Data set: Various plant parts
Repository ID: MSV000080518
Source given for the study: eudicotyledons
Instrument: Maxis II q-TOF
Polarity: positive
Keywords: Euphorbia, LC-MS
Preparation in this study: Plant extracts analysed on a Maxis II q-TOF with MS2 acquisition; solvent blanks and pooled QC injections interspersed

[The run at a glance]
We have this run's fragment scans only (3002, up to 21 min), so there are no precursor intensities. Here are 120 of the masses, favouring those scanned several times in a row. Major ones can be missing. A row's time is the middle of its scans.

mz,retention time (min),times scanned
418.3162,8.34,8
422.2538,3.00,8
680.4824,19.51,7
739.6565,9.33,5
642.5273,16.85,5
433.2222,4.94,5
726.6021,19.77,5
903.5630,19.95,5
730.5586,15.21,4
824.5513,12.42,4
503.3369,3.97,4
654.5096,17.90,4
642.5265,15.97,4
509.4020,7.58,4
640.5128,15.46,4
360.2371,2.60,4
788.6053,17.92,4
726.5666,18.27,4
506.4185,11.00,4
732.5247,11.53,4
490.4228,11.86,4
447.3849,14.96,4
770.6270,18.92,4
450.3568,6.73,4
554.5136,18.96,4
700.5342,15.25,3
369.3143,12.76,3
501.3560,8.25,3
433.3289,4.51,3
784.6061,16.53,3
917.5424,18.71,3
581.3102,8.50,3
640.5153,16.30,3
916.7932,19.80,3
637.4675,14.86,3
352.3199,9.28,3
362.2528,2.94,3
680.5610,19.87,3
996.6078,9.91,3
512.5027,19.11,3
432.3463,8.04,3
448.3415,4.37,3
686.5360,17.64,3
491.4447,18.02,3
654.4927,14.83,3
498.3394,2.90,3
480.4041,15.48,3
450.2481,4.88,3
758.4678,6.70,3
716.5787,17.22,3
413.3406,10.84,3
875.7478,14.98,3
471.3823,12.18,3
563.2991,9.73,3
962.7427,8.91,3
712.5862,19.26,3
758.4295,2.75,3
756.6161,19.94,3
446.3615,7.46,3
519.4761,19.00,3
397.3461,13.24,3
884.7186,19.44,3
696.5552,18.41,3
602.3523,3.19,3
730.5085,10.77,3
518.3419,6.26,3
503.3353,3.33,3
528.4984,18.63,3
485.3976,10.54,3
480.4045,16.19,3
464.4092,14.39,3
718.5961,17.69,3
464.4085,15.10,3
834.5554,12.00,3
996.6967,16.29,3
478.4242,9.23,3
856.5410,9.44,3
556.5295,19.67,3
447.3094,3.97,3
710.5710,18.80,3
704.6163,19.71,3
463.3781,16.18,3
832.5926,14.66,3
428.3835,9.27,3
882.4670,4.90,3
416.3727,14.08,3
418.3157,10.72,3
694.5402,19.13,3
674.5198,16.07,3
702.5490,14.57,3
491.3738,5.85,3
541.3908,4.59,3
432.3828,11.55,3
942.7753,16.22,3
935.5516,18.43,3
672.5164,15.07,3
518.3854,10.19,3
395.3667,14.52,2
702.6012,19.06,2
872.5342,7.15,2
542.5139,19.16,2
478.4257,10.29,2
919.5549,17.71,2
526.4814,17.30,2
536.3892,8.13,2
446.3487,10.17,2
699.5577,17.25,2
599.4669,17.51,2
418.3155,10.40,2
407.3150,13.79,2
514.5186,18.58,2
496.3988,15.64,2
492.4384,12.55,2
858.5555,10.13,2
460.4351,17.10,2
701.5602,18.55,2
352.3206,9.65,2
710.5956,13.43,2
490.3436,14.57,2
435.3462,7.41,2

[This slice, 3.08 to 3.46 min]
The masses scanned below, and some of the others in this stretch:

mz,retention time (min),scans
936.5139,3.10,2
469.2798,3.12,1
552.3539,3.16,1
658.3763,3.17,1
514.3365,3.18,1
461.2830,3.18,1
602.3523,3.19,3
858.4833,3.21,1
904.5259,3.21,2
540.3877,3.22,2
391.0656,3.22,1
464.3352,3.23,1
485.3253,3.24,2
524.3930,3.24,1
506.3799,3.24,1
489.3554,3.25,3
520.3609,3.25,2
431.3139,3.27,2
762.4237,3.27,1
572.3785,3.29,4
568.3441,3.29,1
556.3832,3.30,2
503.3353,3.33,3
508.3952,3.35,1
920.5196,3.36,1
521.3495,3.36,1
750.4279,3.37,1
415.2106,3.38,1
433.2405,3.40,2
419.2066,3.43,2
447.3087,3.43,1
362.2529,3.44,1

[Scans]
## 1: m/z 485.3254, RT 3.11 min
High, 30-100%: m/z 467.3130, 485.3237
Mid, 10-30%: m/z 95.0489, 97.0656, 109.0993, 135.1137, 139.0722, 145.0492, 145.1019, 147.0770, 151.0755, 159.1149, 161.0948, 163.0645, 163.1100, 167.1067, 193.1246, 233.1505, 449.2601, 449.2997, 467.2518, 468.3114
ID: Tentative composition C30H45O5+.
Fragment ions:
- 95.0489 C6H7O+
- 97.0656 C6H9O+
- 109.0993 C8H13+
- 145.0492 C6H9O4+
- 145.1019 C11H13+
- 151.0755 C9H11O2+
- 161.0948 C11H13O+
- 163.1100 C11H15O+
- 167.1067 C10H15O2+
- 233.1505 C15H21O2+
- 449.2997 C30H41O3+ (2 H2O lost)
- 467.3130 C30H43O4+ (H2O lost)
- 485.3237 C30H45O5+ precursor

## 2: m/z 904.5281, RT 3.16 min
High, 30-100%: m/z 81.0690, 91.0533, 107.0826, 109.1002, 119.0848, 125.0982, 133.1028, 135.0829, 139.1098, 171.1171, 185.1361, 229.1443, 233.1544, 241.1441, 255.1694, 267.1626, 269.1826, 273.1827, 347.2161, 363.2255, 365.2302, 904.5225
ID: Tentative composition C49H78NO12S+. This scan alone may not settle the call.
Fragment ions:
- 81.0690 C6H9+
- 91.0533 C7H7+
- 109.1002 C8H13+
- 119.0848 C9H11+
- 135.0829 C6H15OS+
- 139.1098 C9H15O+
- 171.1171 C13H15+
- 185.1361 C11H21S+
- 229.1443 C12H21O4+
- 241.1441 C13H21O4+
- 267.1626 C12H27O4S+
- 273.1827 C18H25O2+
- 904.5225 C49H78NO12S+ precursor

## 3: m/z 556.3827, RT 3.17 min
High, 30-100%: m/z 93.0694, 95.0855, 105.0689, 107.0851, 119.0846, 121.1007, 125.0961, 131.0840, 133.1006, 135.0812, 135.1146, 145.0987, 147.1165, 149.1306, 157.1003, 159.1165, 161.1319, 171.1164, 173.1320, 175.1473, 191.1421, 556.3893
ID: Likely formula C30H50O8 ([M+NH4]+, ion C30H54NO8+).
Fragment ions:
- 93.0694 C7H9+
- 95.0855 C7H11+
- 105.0689 C8H9+
- 107.0851 C8H11+
- 119.0846 C9H11+
- 125.0961 C8H13O+
- 131.0840 C10H11+
- 135.0812 C9H11O+
- 157.1003 C12H13+
- 171.1164 C13H15+
- 173.1320 C13H17+
- 191.1421 C13H19O+
- 556.3893 C30H54NO8+ precursor

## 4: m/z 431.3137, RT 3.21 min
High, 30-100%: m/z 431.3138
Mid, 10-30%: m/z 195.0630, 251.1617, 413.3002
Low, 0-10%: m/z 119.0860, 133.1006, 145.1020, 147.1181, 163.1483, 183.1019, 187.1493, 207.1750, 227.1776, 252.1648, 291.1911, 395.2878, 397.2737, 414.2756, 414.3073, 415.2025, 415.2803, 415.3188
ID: Tentative composition C27H43O4+.
Fragment ions:
- 119.0860 C9H11+
- 145.1020 C11H13+
- 183.1019 C10H15O3+
- 187.1493 C14H19+
- 195.0630 C10H11O4+
- 207.1750 C14H23O+
- 227.1776 C17H23+
- 251.1617 C15H23O3+
- 397.2737 C26H37O3+
- 413.3002 C27H41O3+ (H2O lost)
- 415.2803 C26H39O4+ (CH4 lost)
- 431.3138 C27H43O4+ precursor

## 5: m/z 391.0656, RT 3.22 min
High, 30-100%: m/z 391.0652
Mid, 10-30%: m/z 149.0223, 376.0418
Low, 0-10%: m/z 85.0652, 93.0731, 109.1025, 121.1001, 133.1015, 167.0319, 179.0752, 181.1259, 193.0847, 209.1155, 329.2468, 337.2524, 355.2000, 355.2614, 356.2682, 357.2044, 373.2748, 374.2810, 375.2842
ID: Tentative formulas, best first: C18H15O10+ 0.59; C19H19O5S2+ 0.10. If right, neutral C18H14O10, [M+H]+. Under C18H15O10+: assigned product ions: 167.0319 C8H7O4+, 149.0223 C8H5O3+.

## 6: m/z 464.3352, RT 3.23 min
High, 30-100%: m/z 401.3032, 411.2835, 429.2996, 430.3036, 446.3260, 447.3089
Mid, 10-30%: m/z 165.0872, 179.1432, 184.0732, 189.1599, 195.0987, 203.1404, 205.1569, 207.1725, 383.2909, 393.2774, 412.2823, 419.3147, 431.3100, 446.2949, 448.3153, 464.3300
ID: Composition C27H46NO5+; not identified further.
Fragment ions:
- 179.1432 C12H19O+
- 203.1404 C14H19O+
- 205.1569 C14H21O+
- 207.1725 C14H23O+
- 383.2909 C26H39O2+
- 393.2774 C27H37O2+
- 401.3032 C26H41O3+ (CH5NO2 lost)
- 412.2823 C26H38NO3+
- 419.3147 C26H43O4+ (CH3NO lost)
- 429.2996 C27H41O4+ (H2O + NH3 lost)
- 446.3260 C27H44NO4+ (H2O lost)
- 447.3089 C27H43O5+ (NH3 lost)

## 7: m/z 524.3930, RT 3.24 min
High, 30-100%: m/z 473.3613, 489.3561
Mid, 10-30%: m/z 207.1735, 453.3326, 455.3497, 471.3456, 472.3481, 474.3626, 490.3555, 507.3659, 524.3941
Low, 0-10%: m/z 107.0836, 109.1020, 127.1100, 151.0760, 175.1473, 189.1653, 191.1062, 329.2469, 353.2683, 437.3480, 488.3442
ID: Likely formula C30H50O6 ([M+NH4]+, ion C30H54NO6+).
Fragment ions:
- 107.0836 C8H11+
- 109.1020 C8H13+
- 127.1100 C8H15O+
- 151.0760 C9H11O2+
- 189.1653 C14H21+
- 191.1062 C12H15O2+
- 207.1735 C14H23O+
- 353.2683 C21H37O4+
- 453.3326 C30H45O3+
- 471.3456 C30H47O4+ (2 H2O + NH3 lost)
- 489.3561 C30H49O5+ (H2O + NH3 lost)
- 490.3555 C29H48NO5+
- 507.3659 C30H51O6+ (NH3 lost)
- 524.3941 C30H54NO6+ precursor

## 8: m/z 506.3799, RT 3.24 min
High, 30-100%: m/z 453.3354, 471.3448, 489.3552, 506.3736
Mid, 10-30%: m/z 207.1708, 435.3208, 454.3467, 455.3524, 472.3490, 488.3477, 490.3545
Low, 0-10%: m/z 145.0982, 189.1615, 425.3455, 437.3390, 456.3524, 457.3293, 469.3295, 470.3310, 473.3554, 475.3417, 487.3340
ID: Tentative composition C30H52NO5+.
Fragment ions:
- 189.1615 C14H21+
- 425.3455 C29H45O2+
- 435.3208 C30H43O2+
- 453.3354 C30H45O3+ (2 H2O + NH3 lost)
- 454.3467 C26H48NO5+ (C4H4 lost)
- 457.3293 C29H45O4+
- 471.3448 C30H47O4+ (H2O + NH3 lost)
- 475.3417 C29H47O5+ (CH5N lost)
- 489.3552 C30H49O5+ (NH3 lost)
- 490.3545 C29H48NO5+ (CH4 lost)

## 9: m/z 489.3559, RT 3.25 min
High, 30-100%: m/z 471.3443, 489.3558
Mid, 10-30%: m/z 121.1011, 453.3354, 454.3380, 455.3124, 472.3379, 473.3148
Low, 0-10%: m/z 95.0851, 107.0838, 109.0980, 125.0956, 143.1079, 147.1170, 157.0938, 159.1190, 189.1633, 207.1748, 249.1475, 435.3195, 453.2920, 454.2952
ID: Tentative composition C30H49O5+.
Fragment ions:
- 95.0851 C7H11+
- 107.0838 C8H11+
- 125.0956 C8H13O+
- 143.1079 C8H15O2+
- 189.1633 C14H21+
- 207.1748 C14H23O+
- 249.1475 C15H21O3+
- 453.3354 C30H45O3+ (2 H2O lost)
- 455.3124 C29H43O4+
- 471.3443 C30H47O4+ (H2O lost)
- 489.3558 C30H49O5+ precursor

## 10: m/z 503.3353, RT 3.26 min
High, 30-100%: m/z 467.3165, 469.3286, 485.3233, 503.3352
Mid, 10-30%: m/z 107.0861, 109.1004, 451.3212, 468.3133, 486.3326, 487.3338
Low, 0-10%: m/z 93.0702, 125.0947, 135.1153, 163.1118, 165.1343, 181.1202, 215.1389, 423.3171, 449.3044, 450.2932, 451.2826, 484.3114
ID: Tentative composition C30H47O6+.
Fragment ions:
- 93.0702 C7H9+
- 107.0861 C8H11+
- 109.1004 C8H13+
- 125.0947 C8H13O+
- 163.1118 C11H15O+
- 181.1202 C11H17O2+
- 449.3044 C30H41O3+ (3 H2O lost)
- 451.2826 C29H39O4+
- 467.3165 C30H43O4+ (2 H2O lost)
- 485.3233 C30H45O5+ (H2O lost)
- 503.3352 C30H47O6+ precursor

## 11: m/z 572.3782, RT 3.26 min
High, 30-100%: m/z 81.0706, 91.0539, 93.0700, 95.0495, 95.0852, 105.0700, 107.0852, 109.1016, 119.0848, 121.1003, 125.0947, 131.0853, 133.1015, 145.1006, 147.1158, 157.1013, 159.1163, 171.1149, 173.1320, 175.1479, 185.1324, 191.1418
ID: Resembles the [M+NH4]+ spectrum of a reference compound (C=C1C(OC2OC(CO)C(O)C(O)C2O)CC2C(C)(C)C(O)CCC2(C)C1CCC(C)=CCO, m/z 502.3374); the precursor differs by +C4H6O. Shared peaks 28, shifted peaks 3. That gives C30H50O9 ([M+NH4]+). The link is tentative.
Fragment ions:
- 81.0706 C6H9+
- 91.0539 C7H7+
- 93.0700 C7H9+
- 95.0852 C7H11+
- 105.0700 C8H9+
- 107.0852 C8H11+
- 109.1016 C8H13+
- 119.0848 C9H11+
- 125.0947 C8H13O+
- 131.0853 C10H11+
- 145.1006 C11H13+
- 157.1013 C12H13+
- 171.1149 C13H15+
- 173.1320 C13H17+
- 185.1324 C14H17+
- 191.1418 C13H19O+

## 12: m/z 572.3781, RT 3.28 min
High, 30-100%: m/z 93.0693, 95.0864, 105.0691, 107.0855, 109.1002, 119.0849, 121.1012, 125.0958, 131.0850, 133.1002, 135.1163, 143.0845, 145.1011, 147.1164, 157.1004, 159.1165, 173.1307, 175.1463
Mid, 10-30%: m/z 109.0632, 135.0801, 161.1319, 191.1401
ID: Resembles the [M+NH4]+ spectrum of a known compound (C=C1C(OC2OC(CO)C(O)C(O)C2O)CC2C(C)(C)C(O)CCC2(C)C1CCC(C)=CCO, m/z 502.3374); the precursor differs by +C4H6O. 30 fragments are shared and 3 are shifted. Ion C30H54NO9+, neutral C30H50O9. The link is tentative.
Fragment ions:
- 93.0693 C7H9+
- 95.0864 C7H11+
- 105.0691 C8H9+
- 107.0855 C8H11+
- 109.1002 C8H13+
- 119.0849 C9H11+
- 125.0958 C8H13O+
- 131.0850 C10H11+
- 143.0845 C11H11+
- 145.1011 C11H13+
- 157.1004 C12H13+
- 173.1307 C13H17+

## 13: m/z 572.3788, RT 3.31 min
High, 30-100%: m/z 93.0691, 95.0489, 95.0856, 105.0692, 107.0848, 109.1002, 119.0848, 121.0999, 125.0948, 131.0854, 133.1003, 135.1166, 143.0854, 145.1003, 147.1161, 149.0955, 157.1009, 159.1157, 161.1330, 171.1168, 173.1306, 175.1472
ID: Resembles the [M+NH4]+ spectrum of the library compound (C=C1C(OC2OC(CO)C(O)C(O)C2O)CC2C(C)(C)C(O)CCC2(C)C1CCC(C)=CCO, m/z 502.3374); the precursor differs by +C4H6O. 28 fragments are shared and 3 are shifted. That gives C30H50O9 ([M+NH4]+). The formula is firmer than the structure.
Fragment ions:
- 93.0691 C7H9+
- 95.0856 C7H11+
- 105.0692 C8H9+
- 107.0848 C8H11+
- 109.1002 C8H13+
- 119.0848 C9H11+
- 125.0948 C8H13O+
- 131.0854 C10H11+
- 143.0854 C11H11+
- 145.1003 C11H13+
- 149.0955 C10H13O+
- 157.1009 C12H13+
- 171.1168 C13H15+
- 173.1306 C13H17+

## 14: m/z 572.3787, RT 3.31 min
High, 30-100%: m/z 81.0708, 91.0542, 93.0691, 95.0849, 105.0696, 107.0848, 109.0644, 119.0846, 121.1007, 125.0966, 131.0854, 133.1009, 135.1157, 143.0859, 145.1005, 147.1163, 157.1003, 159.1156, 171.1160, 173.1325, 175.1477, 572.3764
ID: Tentative composition C30H54NO9+. This scan alone may not settle the call.
Fragment ions:
- 81.0708 C6H9+
- 91.0542 C7H7+
- 93.0691 C7H9+
- 95.0849 C7H11+
- 105.0696 C8H9+
- 107.0848 C8H11+
- 109.0644 C7H9O+
- 119.0846 C9H11+
- 125.0966 C8H13O+
- 131.0854 C10H11+
- 143.0859 C11H11+
- 145.1005 C11H13+
- 157.1003 C12H13+
- 171.1160 C13H15+
- 173.1325 C13H17+
- 572.3764 C30H54NO9+ precursor

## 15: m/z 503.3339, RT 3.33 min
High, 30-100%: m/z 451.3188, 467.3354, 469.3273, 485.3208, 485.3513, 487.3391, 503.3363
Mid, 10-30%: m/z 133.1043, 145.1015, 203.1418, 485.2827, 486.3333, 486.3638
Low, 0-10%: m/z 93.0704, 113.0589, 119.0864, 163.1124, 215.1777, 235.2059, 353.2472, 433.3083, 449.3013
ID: Tentative composition C30H47O6+. This scan alone may not settle the call.

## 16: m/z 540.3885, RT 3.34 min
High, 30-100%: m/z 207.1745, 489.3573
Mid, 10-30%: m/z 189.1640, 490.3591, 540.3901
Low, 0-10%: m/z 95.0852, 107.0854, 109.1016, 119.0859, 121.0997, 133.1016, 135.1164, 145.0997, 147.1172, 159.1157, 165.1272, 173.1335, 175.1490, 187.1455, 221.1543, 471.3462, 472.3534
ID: Likely formula C30H50O7 ([M+NH4]+, ion C30H54NO7+).

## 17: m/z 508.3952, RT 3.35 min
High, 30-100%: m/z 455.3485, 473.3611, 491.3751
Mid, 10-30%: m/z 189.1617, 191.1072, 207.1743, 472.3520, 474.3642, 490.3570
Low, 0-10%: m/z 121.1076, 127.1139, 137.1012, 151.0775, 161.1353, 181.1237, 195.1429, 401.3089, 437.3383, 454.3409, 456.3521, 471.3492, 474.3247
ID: Likely formula C30H50O5 ([M+NH4]+, ion C30H54NO5+).
Fragment ions:
- 181.1237 C11H17O2+
- 189.1617 C14H21+
- 191.1072 C12H15O2+
- 207.1743 C14H23O+
- 437.3383 C30H45O2+
- 455.3485 C30H47O3+ (2 H2O + NH3 lost)
- 473.3611 C30H49O4+ (H2O + NH3 lost)
- 491.3751 C30H51O5+ (NH3 lost)

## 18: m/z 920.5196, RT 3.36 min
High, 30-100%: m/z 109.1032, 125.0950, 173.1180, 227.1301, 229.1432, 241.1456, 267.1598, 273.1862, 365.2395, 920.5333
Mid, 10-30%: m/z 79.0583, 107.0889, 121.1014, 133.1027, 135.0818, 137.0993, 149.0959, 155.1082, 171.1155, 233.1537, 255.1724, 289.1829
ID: Low-mass fragments fit 155.1082 C9H15O2+.

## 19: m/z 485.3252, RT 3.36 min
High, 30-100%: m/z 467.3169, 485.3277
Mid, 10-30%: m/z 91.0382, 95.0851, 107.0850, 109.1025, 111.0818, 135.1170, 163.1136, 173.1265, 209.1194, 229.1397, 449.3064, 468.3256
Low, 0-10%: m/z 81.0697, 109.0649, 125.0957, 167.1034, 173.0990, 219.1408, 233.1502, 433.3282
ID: Tentative composition C30H45O5+.
Fragment ions:
- 81.0697 C6H9+
- 91.0382 C3H7O3+
- 95.0851 C7H11+
- 107.0850 C8H11+
- 109.0649 C7H9O+
- 109.1025 C8H13+
- 111.0818 C7H11O+
- 125.0957 C8H13O+
- 449.3064 C30H41O3+ (2 H2O lost)
- 467.3169 C30H43O4+ (H2O lost)
- 485.3277 C30H45O5+ precursor

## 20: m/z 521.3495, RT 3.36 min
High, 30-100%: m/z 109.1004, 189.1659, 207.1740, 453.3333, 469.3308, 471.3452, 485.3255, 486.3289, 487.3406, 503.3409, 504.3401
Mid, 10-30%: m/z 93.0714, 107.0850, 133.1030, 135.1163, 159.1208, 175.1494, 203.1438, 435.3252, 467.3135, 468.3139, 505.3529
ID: Tentative composition C30H49O7+. This ion alone may not settle the call.
Fragment ions:
- 93.0714 C7H9+
- 107.0850 C8H11+
- 109.1004 C8H13+
- 203.1438 C14H19O+
- 207.1740 C14H23O+
- 467.3135 C30H43O4+ (3 H2O lost)
- 485.3255 C30H45O5+ (2 H2O lost)
- 503.3409 C30H47O6+ (H2O lost)

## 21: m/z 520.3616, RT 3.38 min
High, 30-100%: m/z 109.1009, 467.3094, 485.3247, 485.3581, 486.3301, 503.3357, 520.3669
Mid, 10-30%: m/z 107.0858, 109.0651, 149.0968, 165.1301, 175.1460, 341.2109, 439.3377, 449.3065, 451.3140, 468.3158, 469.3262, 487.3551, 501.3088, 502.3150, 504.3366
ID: Tentative composition C30H50NO6+.
Fragment ions:
- 107.0858 C8H11+
- 109.0651 C7H9O+
- 109.1009 C8H13+
- 149.0968 C10H13O+
- 439.3377 C26H47O5+ (C4H3NO lost)
- 449.3065 C30H41O3+
- 467.3094 C30H43O4+ (2 H2O + NH3 lost)
- 485.3247 C30H45O5+ (H2O + NH3 lost)
- 503.3357 C30H47O6+ (NH3 lost)
- 520.3669 C30H50NO6+ precursor

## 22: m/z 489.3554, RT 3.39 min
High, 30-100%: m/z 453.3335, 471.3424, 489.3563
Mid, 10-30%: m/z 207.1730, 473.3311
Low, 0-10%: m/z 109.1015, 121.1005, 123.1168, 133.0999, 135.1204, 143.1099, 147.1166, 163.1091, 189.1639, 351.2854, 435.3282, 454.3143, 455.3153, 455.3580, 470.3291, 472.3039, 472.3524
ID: Composition C30H49O5+; not identified further.
Fragment ions:
- 109.1015 C8H13+
- 189.1639 C14H21+
- 207.1730 C14H23O+
- 351.2854 C22H39O3+
- 435.3282 C30H43O2+ (3 H2O lost)
- 453.3335 C30H45O3+ (2 H2O lost)
- 455.3153 C29H43O4+
- 471.3424 C30H47O4+ (H2O lost)
- 489.3563 C30H49O5+ precursor

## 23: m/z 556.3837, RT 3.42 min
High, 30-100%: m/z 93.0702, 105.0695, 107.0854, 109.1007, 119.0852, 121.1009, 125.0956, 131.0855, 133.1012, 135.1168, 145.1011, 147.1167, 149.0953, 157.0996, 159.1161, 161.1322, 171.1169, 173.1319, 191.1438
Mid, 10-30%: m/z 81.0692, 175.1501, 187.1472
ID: Likely formula C30H50O8 ([M+NH4]+, ion C30H54NO8+). Class: Prenol lipids.
Fragment ions:
- 81.0692 C6H9+
- 93.0702 C7H9+
- 105.0695 C8H9+
- 107.0854 C8H11+
- 109.1007 C8H13+
- 119.0852 C9H11+
- 125.0956 C8H13O+
- 131.0855 C10H11+
- 145.1011 C11H13+
- 149.0953 C10H13O+
- 157.0996 C12H13+
- 171.1169 C13H15+
- 173.1319 C13H17+
- 187.1472 C14H19+
- 191.1438 C13H19O+

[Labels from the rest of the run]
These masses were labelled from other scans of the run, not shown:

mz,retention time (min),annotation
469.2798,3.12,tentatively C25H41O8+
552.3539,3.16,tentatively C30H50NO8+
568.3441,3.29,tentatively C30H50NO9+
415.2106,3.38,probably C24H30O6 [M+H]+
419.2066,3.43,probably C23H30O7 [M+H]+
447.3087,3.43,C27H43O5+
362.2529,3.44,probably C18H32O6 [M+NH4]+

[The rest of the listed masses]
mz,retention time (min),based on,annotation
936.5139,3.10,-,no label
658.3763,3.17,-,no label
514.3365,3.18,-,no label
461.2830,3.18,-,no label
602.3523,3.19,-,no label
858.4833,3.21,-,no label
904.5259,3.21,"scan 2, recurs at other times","tentatively C49H78NO12S+ (perhaps background, or a peak's tail)"
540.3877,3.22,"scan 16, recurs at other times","probably C30H50O7 [M+NH4]+ (perhaps background, or a peak's tail)"
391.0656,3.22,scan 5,no label
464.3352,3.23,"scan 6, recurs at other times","C27H46NO5+ (perhaps background, or a peak's tail)"
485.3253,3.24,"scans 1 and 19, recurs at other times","tentatively C30H45O5+ (perhaps background, or a peak's tail)"
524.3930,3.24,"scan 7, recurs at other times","probably C30H50O6 [M+NH4]+ (perhaps background, or a peak's tail)"
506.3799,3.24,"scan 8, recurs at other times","tentatively C30H52NO5+ (perhaps background, or a peak's tail)"
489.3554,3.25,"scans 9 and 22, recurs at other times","tentatively C30H49O5+ (perhaps background, or a peak's tail)"
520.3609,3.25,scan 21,tentatively C30H50NO6+
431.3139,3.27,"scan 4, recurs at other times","tentatively C27H43O4+ (perhaps background, or a peak's tail)"
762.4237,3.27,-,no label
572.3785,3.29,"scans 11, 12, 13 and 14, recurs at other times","probably C30H50O9 [M+NH4]+ (perhaps background, or a peak's tail)"
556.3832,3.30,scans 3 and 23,probably C30H50O8 [M+NH4]+
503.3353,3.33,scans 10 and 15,tentatively C30H47O6+
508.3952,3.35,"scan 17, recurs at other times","probably C30H50O5 [M+NH4]+ (perhaps background, or a peak's tail)"
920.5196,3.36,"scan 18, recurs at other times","no label (perhaps background, or a peak's tail)"
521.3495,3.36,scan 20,tentatively C30H49O7+
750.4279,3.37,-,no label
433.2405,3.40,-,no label